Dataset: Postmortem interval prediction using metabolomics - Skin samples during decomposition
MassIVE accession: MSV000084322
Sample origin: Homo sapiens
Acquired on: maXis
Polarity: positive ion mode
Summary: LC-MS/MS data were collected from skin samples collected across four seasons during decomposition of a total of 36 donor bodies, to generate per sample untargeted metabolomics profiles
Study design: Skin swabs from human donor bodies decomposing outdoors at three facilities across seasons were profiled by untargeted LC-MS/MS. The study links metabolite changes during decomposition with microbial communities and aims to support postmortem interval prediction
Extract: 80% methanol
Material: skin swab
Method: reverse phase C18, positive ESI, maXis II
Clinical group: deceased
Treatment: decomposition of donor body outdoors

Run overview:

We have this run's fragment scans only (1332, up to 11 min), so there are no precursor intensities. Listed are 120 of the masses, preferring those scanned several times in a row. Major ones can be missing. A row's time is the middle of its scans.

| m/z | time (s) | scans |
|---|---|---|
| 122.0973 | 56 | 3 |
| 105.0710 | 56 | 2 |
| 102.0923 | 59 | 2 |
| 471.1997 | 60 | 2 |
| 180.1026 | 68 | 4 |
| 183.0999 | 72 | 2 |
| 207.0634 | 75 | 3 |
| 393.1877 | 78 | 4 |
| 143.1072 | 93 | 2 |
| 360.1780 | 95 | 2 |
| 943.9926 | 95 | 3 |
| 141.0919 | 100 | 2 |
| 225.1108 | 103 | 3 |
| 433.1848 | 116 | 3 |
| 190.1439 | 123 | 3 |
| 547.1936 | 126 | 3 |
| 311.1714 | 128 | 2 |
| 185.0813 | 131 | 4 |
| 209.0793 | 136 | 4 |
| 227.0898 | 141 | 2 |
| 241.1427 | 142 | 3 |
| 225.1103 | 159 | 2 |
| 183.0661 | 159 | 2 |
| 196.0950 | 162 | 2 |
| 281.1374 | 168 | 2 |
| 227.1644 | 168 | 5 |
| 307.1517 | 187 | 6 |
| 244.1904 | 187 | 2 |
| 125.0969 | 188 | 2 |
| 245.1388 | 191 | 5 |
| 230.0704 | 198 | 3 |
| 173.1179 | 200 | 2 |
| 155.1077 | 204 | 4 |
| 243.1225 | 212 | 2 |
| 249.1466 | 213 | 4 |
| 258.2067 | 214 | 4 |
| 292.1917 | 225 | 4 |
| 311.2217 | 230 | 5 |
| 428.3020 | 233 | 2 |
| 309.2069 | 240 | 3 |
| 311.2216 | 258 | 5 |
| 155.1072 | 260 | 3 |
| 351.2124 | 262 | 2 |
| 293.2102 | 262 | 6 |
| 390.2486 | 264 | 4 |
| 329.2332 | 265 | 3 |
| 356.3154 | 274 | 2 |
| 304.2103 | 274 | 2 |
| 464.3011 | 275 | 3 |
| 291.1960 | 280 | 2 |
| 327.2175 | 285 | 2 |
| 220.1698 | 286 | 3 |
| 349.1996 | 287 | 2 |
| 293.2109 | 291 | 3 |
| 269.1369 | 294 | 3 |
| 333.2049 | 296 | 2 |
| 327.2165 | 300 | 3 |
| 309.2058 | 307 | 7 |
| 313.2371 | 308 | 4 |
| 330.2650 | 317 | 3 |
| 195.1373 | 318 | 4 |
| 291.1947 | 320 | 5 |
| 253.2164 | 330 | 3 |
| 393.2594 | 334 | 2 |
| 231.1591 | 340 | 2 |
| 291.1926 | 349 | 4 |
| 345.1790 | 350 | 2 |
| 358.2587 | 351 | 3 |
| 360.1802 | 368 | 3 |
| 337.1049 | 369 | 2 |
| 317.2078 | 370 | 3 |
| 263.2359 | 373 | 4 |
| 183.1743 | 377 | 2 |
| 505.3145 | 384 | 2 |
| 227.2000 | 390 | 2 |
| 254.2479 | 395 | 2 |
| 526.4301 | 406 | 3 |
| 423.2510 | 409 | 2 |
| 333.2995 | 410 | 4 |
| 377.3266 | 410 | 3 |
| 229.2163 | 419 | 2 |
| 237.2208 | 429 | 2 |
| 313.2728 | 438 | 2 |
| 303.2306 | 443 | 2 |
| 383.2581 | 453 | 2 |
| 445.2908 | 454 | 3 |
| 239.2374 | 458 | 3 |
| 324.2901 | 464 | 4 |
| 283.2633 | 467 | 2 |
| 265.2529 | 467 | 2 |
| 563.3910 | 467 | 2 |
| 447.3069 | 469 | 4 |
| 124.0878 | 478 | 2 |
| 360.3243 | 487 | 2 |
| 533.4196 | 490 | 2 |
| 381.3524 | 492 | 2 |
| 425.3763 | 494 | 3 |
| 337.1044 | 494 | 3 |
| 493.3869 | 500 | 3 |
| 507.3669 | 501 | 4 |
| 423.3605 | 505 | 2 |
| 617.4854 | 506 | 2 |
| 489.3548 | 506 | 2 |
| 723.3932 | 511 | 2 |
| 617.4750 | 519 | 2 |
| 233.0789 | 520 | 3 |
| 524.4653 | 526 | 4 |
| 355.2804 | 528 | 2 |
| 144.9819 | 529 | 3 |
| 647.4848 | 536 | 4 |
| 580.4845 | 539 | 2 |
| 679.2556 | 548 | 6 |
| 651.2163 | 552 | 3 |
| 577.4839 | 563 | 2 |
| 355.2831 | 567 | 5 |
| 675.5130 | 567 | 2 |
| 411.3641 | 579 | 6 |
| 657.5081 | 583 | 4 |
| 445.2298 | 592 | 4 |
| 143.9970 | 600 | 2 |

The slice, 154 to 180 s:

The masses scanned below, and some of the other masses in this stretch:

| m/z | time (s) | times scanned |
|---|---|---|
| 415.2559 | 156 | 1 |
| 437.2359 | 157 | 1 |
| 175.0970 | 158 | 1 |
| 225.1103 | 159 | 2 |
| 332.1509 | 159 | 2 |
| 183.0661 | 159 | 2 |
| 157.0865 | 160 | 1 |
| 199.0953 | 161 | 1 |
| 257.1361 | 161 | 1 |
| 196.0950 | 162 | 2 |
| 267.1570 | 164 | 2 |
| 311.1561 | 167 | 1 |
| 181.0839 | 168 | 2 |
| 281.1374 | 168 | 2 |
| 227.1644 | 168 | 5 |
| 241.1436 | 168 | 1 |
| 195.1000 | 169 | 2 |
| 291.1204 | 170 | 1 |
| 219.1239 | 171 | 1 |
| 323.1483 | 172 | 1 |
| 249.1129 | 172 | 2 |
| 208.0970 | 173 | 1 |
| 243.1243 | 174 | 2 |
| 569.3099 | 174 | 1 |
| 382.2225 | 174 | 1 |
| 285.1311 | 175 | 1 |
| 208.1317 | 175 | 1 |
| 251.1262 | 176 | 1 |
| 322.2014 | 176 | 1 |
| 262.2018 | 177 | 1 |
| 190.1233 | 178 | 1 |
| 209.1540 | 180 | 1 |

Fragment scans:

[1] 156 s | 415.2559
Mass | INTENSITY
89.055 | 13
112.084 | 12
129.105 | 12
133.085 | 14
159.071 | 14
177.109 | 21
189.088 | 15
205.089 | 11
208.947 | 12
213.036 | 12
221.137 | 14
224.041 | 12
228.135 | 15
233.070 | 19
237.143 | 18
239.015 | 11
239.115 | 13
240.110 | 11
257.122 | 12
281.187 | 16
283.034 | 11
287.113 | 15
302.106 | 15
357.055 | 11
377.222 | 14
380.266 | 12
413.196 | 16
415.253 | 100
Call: Ion formula C18H39O10+; adduct and structure open. This scan alone may not settle the call. Some main peaks are unassigned, so the spectrum may be mixed.

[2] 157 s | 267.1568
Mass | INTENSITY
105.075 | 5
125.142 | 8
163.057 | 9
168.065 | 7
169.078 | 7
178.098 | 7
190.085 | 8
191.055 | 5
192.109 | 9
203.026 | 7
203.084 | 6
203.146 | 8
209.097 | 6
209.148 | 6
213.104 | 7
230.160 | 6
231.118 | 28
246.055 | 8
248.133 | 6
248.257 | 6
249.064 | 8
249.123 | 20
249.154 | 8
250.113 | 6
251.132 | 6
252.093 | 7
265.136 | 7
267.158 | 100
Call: Tentative composition C15H23O4+. This scan alone may not settle the call.

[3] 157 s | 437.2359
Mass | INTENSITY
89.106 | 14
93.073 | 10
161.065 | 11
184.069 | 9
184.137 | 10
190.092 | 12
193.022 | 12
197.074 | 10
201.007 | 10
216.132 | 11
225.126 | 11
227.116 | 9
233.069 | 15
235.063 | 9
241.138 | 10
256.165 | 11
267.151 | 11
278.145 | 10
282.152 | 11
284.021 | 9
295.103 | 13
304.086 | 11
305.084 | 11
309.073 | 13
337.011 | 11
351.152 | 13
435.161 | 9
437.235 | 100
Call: Tentative composition C18H38NaO10+. This ion alone may not settle the call.

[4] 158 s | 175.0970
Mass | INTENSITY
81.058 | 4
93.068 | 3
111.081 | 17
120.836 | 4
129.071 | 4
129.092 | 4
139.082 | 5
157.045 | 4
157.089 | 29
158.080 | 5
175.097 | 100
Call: Precursor loses CH2O2 to 129.092, CH2O2 + H2O to 111.081. Likely formula C8H14O4 ([M+H]+, ion C8H15O4+).

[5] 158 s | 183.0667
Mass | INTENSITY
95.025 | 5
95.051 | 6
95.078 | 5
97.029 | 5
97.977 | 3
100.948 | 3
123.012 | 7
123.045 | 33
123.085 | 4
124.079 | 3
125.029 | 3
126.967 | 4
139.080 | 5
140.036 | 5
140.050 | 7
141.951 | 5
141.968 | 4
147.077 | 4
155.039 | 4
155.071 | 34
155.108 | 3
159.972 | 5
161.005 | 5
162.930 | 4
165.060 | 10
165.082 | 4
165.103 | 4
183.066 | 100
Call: Precursor loses CO to 155.071, C2H4O2 to 123.045. Tentative composition C9H11O4+.

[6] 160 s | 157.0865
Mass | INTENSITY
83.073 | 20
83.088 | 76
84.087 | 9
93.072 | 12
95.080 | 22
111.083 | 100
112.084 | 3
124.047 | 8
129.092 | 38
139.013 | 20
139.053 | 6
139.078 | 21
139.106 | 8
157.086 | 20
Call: Elutes with scan 4, and together they fit one molecule, C8H14O4, as [M+H]+ there and [M+H-H2O]+ here. The ion is then C8H13O3+.

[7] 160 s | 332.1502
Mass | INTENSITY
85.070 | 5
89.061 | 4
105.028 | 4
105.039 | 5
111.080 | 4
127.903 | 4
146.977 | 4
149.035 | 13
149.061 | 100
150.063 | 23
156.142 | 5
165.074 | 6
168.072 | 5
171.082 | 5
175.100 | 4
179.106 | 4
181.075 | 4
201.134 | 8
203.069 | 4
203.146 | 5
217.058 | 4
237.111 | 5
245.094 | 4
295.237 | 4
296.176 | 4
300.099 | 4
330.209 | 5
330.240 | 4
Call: Fragments: 237.111 C13H17O4+, 149.061 C9H9O2+. Tentative composition C18H22NO5+.

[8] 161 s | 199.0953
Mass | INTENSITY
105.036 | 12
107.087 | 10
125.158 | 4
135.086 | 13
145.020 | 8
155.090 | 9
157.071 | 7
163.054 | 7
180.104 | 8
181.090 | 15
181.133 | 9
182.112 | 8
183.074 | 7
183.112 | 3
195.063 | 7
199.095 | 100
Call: Tentative composition C10H15O4+. This scan alone may not settle the call.

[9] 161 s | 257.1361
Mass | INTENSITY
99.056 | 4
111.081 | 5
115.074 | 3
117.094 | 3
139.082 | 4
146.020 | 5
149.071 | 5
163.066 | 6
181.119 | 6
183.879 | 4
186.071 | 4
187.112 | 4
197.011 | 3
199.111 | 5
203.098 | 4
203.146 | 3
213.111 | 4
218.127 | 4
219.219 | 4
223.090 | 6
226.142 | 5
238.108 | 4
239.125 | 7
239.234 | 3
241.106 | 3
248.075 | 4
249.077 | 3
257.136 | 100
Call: Precursor loses H2O to 239.125. Small ions: 99.056 C4H7N2O+. No formula scored well. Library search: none.

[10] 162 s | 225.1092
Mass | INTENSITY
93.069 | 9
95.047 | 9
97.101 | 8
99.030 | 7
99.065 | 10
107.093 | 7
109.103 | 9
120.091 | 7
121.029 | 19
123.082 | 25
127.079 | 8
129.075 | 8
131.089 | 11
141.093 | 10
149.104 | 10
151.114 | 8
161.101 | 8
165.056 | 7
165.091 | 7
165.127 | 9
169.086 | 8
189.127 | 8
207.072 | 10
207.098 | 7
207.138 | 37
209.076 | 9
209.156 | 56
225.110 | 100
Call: Precursor loses H2O to 207.098, C5H8O4 to 93.069. Tentative composition C12H17O4+. The call may need more than this one scan.

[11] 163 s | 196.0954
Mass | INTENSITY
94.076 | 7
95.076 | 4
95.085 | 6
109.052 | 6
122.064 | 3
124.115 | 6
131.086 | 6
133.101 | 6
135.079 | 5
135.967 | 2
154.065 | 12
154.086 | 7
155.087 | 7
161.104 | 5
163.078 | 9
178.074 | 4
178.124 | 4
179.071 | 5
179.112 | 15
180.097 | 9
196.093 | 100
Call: Precursor loses NH3 to 179.071, C2H2O to 154.086. Tentative composition C8H15NNaO3+. This ion alone may not settle the call.

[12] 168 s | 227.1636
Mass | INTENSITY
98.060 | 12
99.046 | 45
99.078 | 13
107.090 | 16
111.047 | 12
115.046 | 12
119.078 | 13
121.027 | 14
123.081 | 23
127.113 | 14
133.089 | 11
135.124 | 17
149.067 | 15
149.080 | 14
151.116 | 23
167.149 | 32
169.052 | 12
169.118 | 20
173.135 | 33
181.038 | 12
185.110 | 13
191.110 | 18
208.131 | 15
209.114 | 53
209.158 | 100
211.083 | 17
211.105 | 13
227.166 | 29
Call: Assigned product ions: 127.113 C8H15O+, 123.081 C8H11O+, 99.046 C5H7O2+. Tentative composition C13H23O3+. Some main peaks are unassigned, so the spectrum may be mixed.

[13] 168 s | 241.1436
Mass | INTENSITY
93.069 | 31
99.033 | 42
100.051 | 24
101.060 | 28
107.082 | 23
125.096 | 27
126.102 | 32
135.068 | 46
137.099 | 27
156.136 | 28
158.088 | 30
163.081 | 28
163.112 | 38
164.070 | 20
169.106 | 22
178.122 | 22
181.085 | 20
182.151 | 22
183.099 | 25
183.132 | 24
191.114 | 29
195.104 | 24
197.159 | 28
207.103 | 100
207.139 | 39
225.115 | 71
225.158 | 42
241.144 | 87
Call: Tentative composition C13H21O4+. This scan alone may not settle the call.

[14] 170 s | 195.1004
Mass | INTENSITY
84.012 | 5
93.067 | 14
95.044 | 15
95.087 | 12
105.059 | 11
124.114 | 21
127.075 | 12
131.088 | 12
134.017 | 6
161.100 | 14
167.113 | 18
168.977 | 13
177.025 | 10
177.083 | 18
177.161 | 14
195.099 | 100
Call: Ion formula C11H15O3+; adduct and structure open. This scan alone may not settle the call.

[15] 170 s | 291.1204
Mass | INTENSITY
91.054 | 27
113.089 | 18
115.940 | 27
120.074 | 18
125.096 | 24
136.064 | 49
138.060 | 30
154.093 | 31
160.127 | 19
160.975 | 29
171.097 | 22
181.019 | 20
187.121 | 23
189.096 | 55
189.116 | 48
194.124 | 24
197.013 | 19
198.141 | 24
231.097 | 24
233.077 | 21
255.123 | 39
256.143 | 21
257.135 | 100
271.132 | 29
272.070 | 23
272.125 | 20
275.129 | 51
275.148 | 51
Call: Precursor loses H2S to 257.135. No formula scored well. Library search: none.

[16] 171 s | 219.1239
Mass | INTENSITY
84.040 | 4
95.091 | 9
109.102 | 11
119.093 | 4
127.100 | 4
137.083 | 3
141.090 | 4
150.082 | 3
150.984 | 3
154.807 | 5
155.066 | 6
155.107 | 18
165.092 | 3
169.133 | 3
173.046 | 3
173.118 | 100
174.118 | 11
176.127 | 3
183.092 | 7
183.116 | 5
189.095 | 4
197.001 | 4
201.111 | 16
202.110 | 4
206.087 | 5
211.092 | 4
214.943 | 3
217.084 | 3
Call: Precursor loses CH2O2 to 173.118, CH2O2 + H2O to 155.107. Likely formula C10H18O5 ([M+H]+, ion C10H19O5+). This scan alone may not settle the call.

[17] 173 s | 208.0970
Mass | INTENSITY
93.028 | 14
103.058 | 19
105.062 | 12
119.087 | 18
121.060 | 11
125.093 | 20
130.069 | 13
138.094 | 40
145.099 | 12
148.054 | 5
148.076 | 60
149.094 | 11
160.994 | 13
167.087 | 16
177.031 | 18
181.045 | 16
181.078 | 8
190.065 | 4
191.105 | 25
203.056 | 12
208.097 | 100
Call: Precursor loses C2H4O2 to 148.076. Tentative composition C11H14NO3+. This scan alone may not settle the call.

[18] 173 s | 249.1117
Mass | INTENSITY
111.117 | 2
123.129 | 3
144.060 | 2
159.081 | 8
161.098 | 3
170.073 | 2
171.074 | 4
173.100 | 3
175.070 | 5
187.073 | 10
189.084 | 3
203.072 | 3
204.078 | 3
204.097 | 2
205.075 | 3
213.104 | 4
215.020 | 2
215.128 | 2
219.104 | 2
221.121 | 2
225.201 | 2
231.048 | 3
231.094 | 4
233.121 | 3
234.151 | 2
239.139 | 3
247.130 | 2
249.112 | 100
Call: Precursor loses CH2O to 219.104, C2H6O to 203.072. Tentative composition C14H17O4+. This scan alone may not settle the call.

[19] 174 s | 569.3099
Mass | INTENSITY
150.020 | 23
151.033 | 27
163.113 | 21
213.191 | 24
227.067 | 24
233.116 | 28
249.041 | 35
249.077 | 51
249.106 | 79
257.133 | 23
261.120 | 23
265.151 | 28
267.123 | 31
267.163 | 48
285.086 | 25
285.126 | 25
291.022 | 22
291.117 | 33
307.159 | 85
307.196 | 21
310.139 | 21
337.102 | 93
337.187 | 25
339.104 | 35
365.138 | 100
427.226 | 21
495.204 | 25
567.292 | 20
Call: Tentative composition C24H50NaO13+. This ion alone may not settle the call.

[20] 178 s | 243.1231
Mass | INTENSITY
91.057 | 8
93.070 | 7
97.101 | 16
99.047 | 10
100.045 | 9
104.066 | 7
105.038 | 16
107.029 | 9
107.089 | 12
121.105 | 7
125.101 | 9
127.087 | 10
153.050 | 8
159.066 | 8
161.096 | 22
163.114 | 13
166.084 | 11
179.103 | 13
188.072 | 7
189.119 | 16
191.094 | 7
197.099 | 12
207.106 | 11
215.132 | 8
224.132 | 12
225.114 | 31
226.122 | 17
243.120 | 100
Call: Precursor loses H2O to 225.114. Tentative composition C12H19O5+. This scan alone may not settle the call.

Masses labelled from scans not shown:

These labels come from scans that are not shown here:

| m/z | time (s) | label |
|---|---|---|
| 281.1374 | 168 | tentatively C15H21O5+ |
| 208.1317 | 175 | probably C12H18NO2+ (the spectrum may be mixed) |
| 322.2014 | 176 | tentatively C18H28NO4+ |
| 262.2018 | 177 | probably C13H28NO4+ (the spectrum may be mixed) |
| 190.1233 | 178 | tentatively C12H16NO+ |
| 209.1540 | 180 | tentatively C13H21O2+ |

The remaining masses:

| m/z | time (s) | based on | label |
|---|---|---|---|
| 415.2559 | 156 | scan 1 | probably C18H39O10+ (the spectrum may be mixed) |
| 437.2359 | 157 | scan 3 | tentatively C18H38NaO10+ |
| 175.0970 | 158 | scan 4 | probably C8H14O4 [M+H]+ |
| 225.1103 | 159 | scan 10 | tentatively C12H17O4+ |
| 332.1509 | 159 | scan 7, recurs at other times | tentatively C18H22NO5+ (perhaps background, or a peak's tail) |
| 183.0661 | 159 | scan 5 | tentatively C9H11O4+ |
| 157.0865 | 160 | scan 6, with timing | probably [M+H-H2O]+ of the molecule that gives 175.0970 (C8H14O4) |
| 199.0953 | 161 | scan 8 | tentatively C10H15O4+ |
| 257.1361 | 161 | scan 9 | unlabelled |
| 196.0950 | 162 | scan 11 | tentatively C8H15NNaO3+ |
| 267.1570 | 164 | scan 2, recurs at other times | tentatively C15H23O4+ (perhaps background, or a peak's tail) |
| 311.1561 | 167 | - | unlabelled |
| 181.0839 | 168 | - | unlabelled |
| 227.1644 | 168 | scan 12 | tentatively C13H23O3+ (the spectrum may be mixed) |
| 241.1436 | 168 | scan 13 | tentatively C13H21O4+ |
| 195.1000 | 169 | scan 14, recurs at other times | probably C11H15O3+ (perhaps background, or a peak's tail) |
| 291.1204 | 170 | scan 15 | unlabelled |
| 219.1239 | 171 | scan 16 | probably C10H18O5 [M+H]+ |
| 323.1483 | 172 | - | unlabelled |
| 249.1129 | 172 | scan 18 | tentatively C14H17O4+ |
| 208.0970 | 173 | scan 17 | tentatively C11H14NO3+ |
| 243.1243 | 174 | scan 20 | tentatively C12H19O5+ |
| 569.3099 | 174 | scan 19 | tentatively C24H50NaO13+ |
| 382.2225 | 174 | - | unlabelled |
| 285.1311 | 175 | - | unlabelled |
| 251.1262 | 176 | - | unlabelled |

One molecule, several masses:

- At 158 s, 2 masses probably come from one molecule, C8H14O4: 175.0970 [M+H]+ and 157.0865 [M+H-H2O]+.